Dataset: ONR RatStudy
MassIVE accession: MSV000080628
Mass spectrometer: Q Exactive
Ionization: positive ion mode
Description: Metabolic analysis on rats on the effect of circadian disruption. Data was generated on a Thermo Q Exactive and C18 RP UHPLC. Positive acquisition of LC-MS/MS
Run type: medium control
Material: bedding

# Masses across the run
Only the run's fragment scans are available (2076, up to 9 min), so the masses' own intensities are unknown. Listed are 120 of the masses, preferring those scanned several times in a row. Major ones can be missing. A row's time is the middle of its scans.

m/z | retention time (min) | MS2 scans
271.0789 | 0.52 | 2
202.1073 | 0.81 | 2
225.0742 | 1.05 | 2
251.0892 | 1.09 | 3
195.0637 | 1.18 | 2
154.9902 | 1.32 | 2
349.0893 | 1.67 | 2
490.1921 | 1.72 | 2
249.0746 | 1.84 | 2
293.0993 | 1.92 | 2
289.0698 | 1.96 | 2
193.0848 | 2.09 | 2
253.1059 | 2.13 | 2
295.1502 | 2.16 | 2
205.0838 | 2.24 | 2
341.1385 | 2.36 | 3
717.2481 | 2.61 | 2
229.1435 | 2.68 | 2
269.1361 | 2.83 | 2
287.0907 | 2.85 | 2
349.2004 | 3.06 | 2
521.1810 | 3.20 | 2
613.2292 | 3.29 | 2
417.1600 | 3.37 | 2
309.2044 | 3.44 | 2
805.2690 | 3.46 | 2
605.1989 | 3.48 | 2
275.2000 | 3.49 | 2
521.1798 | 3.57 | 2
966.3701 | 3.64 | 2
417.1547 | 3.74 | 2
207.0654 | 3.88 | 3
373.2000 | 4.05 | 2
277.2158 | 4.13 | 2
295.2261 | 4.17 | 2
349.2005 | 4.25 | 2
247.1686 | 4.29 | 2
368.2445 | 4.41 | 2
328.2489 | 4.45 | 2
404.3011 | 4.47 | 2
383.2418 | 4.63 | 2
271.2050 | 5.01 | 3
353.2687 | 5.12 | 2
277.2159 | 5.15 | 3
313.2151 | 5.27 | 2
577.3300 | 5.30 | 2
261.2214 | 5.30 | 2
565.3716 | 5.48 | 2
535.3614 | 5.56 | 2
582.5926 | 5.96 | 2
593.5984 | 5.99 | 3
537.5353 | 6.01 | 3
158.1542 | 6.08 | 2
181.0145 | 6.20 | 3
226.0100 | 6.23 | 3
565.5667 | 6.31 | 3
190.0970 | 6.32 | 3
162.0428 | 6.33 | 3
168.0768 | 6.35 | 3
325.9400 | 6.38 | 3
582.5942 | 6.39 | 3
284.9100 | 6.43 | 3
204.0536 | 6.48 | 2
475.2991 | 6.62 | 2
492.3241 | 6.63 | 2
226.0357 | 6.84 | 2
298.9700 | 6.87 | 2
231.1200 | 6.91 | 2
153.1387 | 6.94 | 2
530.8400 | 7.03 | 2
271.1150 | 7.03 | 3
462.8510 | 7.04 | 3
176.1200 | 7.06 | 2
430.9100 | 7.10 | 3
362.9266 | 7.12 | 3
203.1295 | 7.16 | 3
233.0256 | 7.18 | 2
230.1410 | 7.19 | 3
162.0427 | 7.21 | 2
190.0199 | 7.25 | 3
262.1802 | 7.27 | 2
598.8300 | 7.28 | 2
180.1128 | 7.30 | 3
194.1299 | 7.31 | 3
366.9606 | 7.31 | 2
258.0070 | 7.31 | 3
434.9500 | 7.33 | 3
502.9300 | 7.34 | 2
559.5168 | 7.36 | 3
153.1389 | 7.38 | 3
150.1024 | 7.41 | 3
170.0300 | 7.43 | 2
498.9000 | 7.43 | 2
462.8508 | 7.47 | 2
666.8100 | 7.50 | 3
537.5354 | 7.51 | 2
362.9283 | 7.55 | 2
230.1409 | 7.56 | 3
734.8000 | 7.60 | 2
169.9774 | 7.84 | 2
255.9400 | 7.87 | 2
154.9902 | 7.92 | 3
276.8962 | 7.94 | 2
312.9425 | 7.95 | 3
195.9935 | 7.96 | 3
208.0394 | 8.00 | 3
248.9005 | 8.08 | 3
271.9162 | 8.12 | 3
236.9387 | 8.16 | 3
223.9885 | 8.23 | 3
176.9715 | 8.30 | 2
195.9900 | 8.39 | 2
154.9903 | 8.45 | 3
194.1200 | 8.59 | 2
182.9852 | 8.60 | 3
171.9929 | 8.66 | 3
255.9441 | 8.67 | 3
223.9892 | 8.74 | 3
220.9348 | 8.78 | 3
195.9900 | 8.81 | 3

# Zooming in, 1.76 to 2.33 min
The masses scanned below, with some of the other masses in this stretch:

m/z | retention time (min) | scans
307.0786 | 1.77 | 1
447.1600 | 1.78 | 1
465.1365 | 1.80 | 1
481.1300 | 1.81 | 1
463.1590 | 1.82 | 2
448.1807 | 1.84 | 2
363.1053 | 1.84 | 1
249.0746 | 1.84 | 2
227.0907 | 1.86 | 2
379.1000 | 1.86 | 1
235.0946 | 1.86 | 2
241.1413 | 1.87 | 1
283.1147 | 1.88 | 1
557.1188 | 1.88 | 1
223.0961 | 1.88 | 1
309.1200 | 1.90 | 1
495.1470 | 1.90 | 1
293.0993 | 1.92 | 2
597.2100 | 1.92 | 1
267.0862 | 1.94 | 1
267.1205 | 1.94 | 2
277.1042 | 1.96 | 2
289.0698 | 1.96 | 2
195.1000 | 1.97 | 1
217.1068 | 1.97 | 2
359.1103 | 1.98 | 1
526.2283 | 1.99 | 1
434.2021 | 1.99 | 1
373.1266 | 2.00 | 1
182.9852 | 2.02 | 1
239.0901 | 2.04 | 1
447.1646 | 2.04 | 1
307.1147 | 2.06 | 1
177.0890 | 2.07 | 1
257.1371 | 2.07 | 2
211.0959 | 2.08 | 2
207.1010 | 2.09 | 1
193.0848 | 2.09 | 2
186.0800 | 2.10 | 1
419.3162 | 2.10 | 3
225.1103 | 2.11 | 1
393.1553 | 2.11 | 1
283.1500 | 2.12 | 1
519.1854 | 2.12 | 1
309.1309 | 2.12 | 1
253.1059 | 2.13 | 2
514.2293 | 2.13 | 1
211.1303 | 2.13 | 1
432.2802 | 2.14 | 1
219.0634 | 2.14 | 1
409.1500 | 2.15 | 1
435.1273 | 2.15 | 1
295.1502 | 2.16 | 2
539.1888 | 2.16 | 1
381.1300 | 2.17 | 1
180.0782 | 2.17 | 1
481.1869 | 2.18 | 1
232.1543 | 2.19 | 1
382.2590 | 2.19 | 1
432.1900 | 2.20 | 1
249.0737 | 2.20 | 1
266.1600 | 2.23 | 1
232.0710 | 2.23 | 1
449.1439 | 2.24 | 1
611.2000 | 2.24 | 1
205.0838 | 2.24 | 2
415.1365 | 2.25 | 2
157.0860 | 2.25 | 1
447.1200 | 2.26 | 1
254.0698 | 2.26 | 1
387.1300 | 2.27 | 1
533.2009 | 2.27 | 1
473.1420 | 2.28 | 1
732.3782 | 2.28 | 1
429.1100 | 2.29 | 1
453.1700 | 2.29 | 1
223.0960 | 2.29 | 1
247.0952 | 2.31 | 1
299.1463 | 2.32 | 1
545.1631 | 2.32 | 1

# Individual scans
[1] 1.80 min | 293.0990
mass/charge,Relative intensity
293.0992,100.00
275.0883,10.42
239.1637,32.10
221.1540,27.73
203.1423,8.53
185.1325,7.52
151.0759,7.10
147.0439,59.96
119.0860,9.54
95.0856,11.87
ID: Ion formula probably C13H18NaO6+.
Annotated peaks:
95.0856 C7H11+ (C6H7NaO6 lost)
119.0860 C9H11+ (C4H7NaO6 lost)
147.0439 C9H7O2+
151.0759 C9H11O2+ (C4H7NaO4 lost)
275.0883 C13H16NaO5+ (H2O lost)
293.0992 precursor

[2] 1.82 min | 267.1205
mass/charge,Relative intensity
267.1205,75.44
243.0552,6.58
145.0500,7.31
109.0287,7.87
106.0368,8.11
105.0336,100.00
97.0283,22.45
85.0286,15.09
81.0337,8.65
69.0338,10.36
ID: Ion formula probably C12H20NaO5+. Another ion of the same compound would help confirm this.
Annotated peaks:
69.0338 C4H5O+ (C8H15NaO4 lost)
81.0337 C5H5O+ (C7H15NaO4 lost)
85.0286 C4H5O2+ (C8H15NaO3 lost)
97.0283 C5H5O2+ (C7H15NaO3 lost)
105.0336 C7H5O+
109.0287 C6H5O2+
145.0500 C6H9O4+ (C6H11NaO lost)
267.1205 precursor

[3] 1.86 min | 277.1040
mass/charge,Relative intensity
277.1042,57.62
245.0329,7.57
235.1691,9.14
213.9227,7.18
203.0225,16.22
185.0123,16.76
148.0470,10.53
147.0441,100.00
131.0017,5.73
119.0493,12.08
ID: Ion formula probably C13H18NaO5+.
Annotated peaks:
119.0493 C8H7O+ (C5H11NaO4 lost)
147.0441 C9H7O2+
277.1042 precursor

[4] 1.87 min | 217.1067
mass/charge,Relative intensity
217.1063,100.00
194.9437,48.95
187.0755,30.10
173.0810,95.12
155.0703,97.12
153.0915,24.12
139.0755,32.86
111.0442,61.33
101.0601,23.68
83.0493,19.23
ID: Ion C10H17O5+, likely [M+H]+ of C10H16O5; structure open. This scan alone may not settle the call.
Annotated peaks:
83.0493 C5H7O+ (C5H10O4 lost)
101.0601 C5H9O2+ (C5H8O3 lost)
111.0442 C6H7O2+ (C4H10O3 lost)
139.0755 C8H11O2+ (C2H6O3 lost)
153.0915 C9H13O2+ (CH2O2 + H2O lost)
155.0703 C8H11O3+ (C2H6O2 lost)
173.0810 C8H13O4+ (C2H4O lost)
217.1063 precursor

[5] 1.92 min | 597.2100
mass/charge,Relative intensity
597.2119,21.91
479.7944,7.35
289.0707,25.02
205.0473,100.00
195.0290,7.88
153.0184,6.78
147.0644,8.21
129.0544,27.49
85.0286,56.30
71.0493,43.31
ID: By mass alone: 85.0286 C4H5O2+. Ranked ion formulas (unconfirmed): C33H34NaO9+, score 0.23.

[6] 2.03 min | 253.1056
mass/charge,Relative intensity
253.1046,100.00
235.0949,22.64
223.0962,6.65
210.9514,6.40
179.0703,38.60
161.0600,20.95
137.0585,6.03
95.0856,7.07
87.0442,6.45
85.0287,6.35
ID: Precursor loses H2O to 235.0949, CH2O to 223.0962. Ranked ion formulas (unconfirmed): C13H17O5+, score 0.86. Top candidate: [M+H]+ of C13H16O5. Assuming C13H17O5+: fragments: 235.0949 C13H15O4+, 223.0962 C12H15O4+, 179.0703 C10H11O3+, 161.0600 C10H9O2+, 95.0856 C7H11+, 87.0442 C4H7O2+, 85.0287 C4H5O2+.

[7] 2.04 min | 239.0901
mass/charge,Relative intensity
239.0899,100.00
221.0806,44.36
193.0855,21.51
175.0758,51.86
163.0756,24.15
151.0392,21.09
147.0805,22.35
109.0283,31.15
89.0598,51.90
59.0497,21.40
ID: Ion formula probably C10H16NaO5+. This scan alone may not settle the call.
Annotated peaks:
59.0497 C3H7O+ (C7H9NaO4 lost)
89.0598 C4H9O2+ (C6H7NaO3 lost)
109.0283 C6H5O2+
147.0805 C10H11O+
151.0392 C8H7O3+
163.0756 C10H11O2+
239.0899 precursor

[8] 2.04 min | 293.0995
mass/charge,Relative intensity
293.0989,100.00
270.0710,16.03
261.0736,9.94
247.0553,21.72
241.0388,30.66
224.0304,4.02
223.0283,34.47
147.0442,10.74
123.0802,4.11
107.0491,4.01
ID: Likely calcium adduct ion: CaC13H21N2OS+.

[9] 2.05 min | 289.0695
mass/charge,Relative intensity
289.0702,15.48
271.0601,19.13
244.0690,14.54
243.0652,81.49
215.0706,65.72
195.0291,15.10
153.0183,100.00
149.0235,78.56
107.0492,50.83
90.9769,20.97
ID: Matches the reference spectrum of Dihydrokaempferol. Formula C15H12O6, ion [M+H]+, structure c1cc(C2Oc3cc(O)cc(O)c3C(=O)C2O)ccc1O.
Annotated peaks:
107.0492 C7H7O+ (C8H6O5 lost)
149.0235 C8H5O3+ (C7H8O3 lost)
153.0183 C7H5O4+ (C8H8O2 lost)
195.0291 C9H7O5+ (C6H6O lost)
215.0706 C13H11O3+ (C2H2O3 lost)
243.0652 C14H11O4+ (CH2O2 lost)
271.0601 C15H11O5+ (H2O lost)
289.0702 precursor

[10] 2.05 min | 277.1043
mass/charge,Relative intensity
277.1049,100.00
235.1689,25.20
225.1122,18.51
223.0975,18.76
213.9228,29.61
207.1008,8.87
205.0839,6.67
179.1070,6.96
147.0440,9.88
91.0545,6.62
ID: By mass alone: 91.0545 C7H7+.

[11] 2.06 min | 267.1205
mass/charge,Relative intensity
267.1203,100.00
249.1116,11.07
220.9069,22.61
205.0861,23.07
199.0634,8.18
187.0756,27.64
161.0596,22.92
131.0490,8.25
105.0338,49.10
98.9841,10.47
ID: No annotation.

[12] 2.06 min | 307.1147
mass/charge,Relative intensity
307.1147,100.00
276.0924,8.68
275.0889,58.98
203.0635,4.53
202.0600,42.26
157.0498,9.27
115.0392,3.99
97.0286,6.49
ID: Ion C14H20NaO6+, likely [M+Na]+ of C14H20O6; structure open.
Annotated peaks:
97.0286 C5H5O2+
115.0392 C5H7O3+ (C9H13NaO3 lost)
157.0498 C7H9O4+ (C7H11NaO2 lost)
202.0600 C10H11NaO3+•
275.0889 C13H16NaO5+ (CH4O lost)
307.1147 precursor

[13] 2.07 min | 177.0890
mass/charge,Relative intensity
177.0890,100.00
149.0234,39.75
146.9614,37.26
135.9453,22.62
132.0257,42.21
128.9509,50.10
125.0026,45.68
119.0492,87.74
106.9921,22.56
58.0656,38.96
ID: By mass alone: 58.0656 C3H8N+.

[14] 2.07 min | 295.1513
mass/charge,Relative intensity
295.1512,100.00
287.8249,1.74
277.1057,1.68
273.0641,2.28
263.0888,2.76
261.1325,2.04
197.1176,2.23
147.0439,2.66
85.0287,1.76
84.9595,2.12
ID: Ion formula probably C14H24NaO5+. Another ion of the same compound would help confirm this.

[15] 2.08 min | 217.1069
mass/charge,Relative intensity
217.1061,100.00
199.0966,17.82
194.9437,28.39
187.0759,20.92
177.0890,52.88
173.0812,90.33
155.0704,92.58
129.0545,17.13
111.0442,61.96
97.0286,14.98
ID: Ion formula probably C10H17O5+.
Annotated peaks:
97.0286 C5H5O2+ (C5H12O3 lost)
111.0442 C6H7O2+ (C4H10O3 lost)
129.0545 C6H9O3+ (C4H8O2 lost)
155.0704 C8H11O3+ (C2H6O2 lost)
173.0812 C8H13O4+ (C2H4O lost)
199.0966 C10H15O4+ (H2O lost)
217.1061 precursor

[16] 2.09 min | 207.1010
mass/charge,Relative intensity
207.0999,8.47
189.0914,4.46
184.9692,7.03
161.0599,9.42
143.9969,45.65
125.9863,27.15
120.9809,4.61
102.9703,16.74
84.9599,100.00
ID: Ion formula probably C12H15O3+. The call may need more than this one scan. Some main peaks are unassigned, so the spectrum may be mixed.

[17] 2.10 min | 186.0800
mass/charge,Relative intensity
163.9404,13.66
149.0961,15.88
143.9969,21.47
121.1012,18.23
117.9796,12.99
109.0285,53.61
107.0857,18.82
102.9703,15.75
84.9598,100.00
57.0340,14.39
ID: By mass alone: 121.1012 C9H13+, 107.0857 C8H11+.

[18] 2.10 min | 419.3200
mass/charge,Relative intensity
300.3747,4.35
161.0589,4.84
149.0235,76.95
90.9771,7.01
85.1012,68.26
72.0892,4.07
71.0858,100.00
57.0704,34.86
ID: By mass alone: 85.1012 C6H13+, 71.0858 C5H11+, 57.0704 C4H9+. Ranked ion formulas (unconfirmed): C23H47O4S+, score 0.15.

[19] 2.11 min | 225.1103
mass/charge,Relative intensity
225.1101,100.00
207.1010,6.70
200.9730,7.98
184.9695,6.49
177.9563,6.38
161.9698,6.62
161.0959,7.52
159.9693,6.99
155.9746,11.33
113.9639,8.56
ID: Ion formula C10H18NaO4+; adduct and structure open. Another ion of the same compound would help confirm this.

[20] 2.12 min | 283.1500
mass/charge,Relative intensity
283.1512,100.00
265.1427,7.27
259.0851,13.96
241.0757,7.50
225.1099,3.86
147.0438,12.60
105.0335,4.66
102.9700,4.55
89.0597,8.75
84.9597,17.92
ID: Ion formula probably C13H24NaO5+. The call may need more than this one scan.

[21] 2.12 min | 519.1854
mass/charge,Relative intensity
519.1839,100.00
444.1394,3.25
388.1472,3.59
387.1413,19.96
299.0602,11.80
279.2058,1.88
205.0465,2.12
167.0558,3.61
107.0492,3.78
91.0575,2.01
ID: Ion formula C26H31O11+; adduct and structure open. This scan alone may not settle the call.
Annotated peaks:
107.0492 C7H7O+
167.0558 C5H11O6+
299.0602 C9H15O11+
387.1413 C21H23O7+ (C5H8O4 lost)
444.1394 C23H24O9+•
519.1839 precursor

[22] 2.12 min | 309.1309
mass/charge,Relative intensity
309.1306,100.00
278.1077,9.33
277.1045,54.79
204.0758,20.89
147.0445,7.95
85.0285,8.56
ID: Ion formula probably C14H22NaO6+.
Annotated peaks:
85.0285 C4H5O2+
147.0445 C9H7O2+
204.0758 C10H13NaO3+•
277.1045 C13H18NaO5+ (CH4O lost)
309.1306 precursor

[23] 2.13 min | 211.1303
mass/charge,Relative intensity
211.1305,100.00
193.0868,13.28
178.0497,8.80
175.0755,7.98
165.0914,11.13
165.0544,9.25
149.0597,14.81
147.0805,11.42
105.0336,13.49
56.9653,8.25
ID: Ion formula probably C10H20NaO3+. The call may need more than this one scan.

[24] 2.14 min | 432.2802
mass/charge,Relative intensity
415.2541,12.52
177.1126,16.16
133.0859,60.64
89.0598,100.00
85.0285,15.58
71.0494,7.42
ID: Likely Nonaethylene glycol, OCCOCCOCCOCCOCCOCCOCCOCCOCCO (C18H38O10, [M+NH4]+).
Structure candidates for C18H38O10 [M+NH4]+, most likely first:
Nonaethylene glycol, OCCOCCOCCOCCOCCOCCOCCOCCOCCO (0.85)
other (0.15)
Annotated peaks:
71.0494 C4H7O+
85.0285 C4H5O2+
89.0598 C4H9O2+
133.0859 C6H13O3+
177.1126 C8H17O4+
415.2541 C18H39O10+ (NH3 lost)

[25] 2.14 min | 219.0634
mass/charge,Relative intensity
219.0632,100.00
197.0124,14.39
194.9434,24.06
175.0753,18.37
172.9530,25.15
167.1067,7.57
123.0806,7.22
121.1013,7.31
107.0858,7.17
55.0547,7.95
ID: Ion formula probably C10H12NaO4+. Another ion of the same compound would help confirm this.

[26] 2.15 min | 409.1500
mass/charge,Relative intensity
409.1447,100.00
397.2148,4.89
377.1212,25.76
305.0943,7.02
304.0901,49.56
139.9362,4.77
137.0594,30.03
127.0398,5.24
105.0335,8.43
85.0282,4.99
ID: By mass alone: 127.0398 C6H7O3+, 85.0282 C4H5O2+.

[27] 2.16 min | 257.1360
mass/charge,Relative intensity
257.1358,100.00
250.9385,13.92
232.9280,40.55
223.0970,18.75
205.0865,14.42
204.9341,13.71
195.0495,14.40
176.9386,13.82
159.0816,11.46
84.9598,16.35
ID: Not annotated.

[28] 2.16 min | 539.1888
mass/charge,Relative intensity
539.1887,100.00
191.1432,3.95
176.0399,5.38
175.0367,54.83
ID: Ion formula probably C27H32NaO10+.
Structure candidates for C27H32O10 [M+Na]+, most likely first:
COc1cc(C(O)C(CO)Oc2ccc(C(O)C(CO)c3ccc(O)c(OC)c3)cc2OC)ccc1O (0.29)
other (0.71)
Annotated peaks:
175.0367 C8H8NaO3+
191.1432 C13H19O+
539.1887 precursor

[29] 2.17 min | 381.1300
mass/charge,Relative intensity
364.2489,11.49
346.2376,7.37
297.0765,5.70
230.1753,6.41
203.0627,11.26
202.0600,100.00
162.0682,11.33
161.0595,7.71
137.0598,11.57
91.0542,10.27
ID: Ion formula probably C20H22NaO6+.
Annotated peaks:
91.0542 C7H7+
137.0598 C8H9O2+
161.0595 C10H9O2+
162.0682 C10H10O2+•
202.0600 C10H11NaO3+•
297.0765 C17H13O5+

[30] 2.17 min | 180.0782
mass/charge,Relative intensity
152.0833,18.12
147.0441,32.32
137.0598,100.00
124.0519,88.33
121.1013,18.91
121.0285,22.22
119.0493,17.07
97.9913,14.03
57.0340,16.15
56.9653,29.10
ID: Ion C8H10N3O2+, likely [M+H]+ of C8H9N3O2; structure open.

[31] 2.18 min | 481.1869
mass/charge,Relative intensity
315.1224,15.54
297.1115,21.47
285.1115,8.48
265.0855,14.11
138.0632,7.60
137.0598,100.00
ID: Ion formula probably C27H29O8+.
Annotated peaks:
137.0598 C8H9O2+
265.0855 C17H13O3+
285.1115 C17H17O4+ (C10H12O4 lost)
297.1115 C18H17O4+ (C9H12O4 lost)
315.1224 C18H19O5+ (C9H10O3 lost)

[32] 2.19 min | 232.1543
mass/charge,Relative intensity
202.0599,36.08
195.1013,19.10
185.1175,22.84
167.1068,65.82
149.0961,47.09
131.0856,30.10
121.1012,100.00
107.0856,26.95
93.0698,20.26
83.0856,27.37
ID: Ion C11H22NO4+, likely [M+NH4]+ of C11H18O4; structure open.
Annotated peaks:
83.0856 C6H11+ (C5H11NO4 lost)
93.0698 C7H9+
107.0856 C8H11+
121.1012 C9H13+
131.0856 C10H11+
149.0961 C10H13O+
167.1068 C10H15O2+
185.1175 C10H17O3+ (CH5NO lost)

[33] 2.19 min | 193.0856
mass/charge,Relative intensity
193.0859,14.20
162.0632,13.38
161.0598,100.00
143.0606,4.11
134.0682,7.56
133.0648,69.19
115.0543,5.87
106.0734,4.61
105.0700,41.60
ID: Ion formula C11H13O3+; adduct and structure open. Class: Phenols.
Annotated peaks:
105.0700 C8H9+ (C3H4O3 lost)
115.0543 C9H7+ (C2H6O3 lost)
133.0648 C9H9O+ (C2H4O2 lost)
161.0598 C10H9O2+ (CH4O lost)
193.0859 precursor

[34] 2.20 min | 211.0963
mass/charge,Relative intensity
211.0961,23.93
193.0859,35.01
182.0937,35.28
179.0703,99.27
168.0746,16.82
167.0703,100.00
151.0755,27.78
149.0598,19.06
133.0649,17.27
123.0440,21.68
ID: Ion formula C11H15O4+; adduct and structure open.
Annotated peaks:
123.0440 C7H7O2+ (C4H8O2 lost)
133.0649 C9H9O+ (C2H6O3 lost)
149.0598 C9H9O2+ (C2H6O2 lost)
151.0755 C9H11O2+ (C2H4O2 lost)
167.0703 C9H11O3+ (C2H4O lost)
179.0703 C10H11O3+ (CH4O lost)
182.0937 C10H14O3+•
193.0859 C11H13O3+ (H2O lost)
211.0961 precursor

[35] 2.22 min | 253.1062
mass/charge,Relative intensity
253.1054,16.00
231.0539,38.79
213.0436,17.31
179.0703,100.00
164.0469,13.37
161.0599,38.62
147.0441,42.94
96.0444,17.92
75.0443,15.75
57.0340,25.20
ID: Ion C13H17O5+, likely [M+H]+ of C13H16O5; structure open.
Annotated peaks:
57.0340 C3H5O+ (C10H12O4 lost)
75.0443 C3H7O2+ (C10H10O3 lost)
147.0441 C9H7O2+ (C4H10O3 lost)
161.0599 C10H9O2+ (C3H8O3 lost)
164.0469 C9H8O3+•
179.0703 C10H11O3+ (C3H6O2 lost)
253.1054 precursor

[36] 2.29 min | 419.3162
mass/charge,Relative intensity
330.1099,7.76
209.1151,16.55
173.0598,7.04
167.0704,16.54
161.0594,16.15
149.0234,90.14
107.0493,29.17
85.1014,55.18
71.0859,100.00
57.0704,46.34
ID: Ion C26H43O4+, likely [M+H]+ of C26H42O4; structure open.
Annotated peaks:
57.0704 C4H9+
71.0859 C5H11+
85.1014 C6H13+
107.0493 C7H7O+
149.0234 C8H5O3+
161.0594 C10H9O2+
167.0704 C9H11O3+
173.0598 C11H9O2+

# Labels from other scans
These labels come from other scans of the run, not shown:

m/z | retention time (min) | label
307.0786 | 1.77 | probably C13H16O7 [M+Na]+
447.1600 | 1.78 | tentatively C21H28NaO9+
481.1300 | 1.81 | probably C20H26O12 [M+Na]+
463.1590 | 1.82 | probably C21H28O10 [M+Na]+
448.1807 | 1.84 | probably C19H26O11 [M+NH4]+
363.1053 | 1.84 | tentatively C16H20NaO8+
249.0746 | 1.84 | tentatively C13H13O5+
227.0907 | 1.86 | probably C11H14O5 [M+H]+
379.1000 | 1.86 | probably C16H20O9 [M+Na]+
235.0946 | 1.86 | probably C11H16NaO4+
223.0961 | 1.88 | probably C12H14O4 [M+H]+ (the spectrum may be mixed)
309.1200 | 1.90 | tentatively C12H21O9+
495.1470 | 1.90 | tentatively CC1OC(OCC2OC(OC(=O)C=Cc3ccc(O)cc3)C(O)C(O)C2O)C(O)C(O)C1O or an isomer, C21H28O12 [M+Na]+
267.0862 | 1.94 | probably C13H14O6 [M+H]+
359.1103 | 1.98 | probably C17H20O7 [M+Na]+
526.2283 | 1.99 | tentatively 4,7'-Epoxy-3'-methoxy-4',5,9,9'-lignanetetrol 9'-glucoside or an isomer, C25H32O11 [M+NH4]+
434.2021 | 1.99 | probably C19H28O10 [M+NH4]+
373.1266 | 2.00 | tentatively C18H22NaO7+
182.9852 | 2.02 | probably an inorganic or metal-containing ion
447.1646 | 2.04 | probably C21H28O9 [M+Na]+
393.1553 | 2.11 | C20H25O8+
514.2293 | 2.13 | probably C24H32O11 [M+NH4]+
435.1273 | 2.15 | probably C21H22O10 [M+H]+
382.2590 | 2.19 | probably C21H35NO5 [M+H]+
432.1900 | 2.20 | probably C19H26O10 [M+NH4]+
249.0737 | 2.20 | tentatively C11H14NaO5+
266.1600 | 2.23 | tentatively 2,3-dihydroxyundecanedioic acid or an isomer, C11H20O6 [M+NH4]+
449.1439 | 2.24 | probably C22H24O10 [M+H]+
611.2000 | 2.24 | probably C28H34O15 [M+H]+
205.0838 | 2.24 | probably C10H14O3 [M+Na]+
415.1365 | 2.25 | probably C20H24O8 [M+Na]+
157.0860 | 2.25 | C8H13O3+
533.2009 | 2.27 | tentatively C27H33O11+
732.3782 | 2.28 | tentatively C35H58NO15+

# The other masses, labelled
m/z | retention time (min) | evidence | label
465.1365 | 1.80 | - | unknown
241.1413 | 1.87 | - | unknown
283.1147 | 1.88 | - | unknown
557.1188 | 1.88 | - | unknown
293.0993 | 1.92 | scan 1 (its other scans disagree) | tentatively C13H18NaO6+
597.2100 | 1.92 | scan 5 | unknown
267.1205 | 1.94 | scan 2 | tentatively C12H20NaO5+
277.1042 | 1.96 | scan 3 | tentatively C13H18NaO5+
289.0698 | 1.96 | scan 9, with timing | putatively Dihydrokaempferol, C15H12O6 [M+H]+, though it may just be [M+Na]+ of the molecule that gives 267.0862 (C13H14O6)
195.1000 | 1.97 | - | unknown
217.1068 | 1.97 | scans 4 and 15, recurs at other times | probably C10H16O5 [M+H]+ (perhaps background, or a peak's tail)
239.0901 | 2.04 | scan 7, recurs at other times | tentatively C10H16NaO5+ (perhaps background, or a peak's tail)
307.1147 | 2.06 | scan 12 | probably C14H20O6 [M+Na]+
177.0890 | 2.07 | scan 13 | unknown
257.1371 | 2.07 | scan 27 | unknown
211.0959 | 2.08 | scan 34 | C11H15O4+
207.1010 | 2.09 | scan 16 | tentatively C12H15O3+ (the spectrum may be mixed)
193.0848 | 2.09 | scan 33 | C11H13O3+
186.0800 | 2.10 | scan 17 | unknown
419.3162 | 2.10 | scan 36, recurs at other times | probably C26H42O4 [M+H]+ (perhaps background, or a peak's tail)
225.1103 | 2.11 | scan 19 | probably C10H18NaO4+
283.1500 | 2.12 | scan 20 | tentatively C13H24NaO5+
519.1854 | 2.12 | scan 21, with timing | probably C26H31O11+, though it may just be [M+Na]+ of the molecule that gives 514.2293 (C24H32O11)
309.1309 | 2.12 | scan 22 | tentatively C14H22NaO6+
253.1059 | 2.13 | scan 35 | probably C13H16O5 [M+H]+
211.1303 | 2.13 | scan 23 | tentatively C10H20NaO3+
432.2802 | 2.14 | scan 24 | likely Nonaethylene glycol, C18H38O10 [M+NH4]+, usually a lab contaminant
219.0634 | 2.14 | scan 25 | tentatively C10H12NaO4+
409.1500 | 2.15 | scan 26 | unknown
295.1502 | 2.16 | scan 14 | tentatively C14H24NaO5+
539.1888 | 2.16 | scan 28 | tentatively C27H32NaO10+
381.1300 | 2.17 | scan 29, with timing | tentatively C20H22NaO6+, though it may just be [2M+Na]+ of the molecule that gives 180.0782 (C8H9N3O2)
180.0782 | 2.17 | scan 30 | probably C8H9N3O2 [M+H]+
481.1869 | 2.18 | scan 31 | tentatively C27H29O8+
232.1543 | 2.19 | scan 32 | probably C11H18O4 [M+NH4]+
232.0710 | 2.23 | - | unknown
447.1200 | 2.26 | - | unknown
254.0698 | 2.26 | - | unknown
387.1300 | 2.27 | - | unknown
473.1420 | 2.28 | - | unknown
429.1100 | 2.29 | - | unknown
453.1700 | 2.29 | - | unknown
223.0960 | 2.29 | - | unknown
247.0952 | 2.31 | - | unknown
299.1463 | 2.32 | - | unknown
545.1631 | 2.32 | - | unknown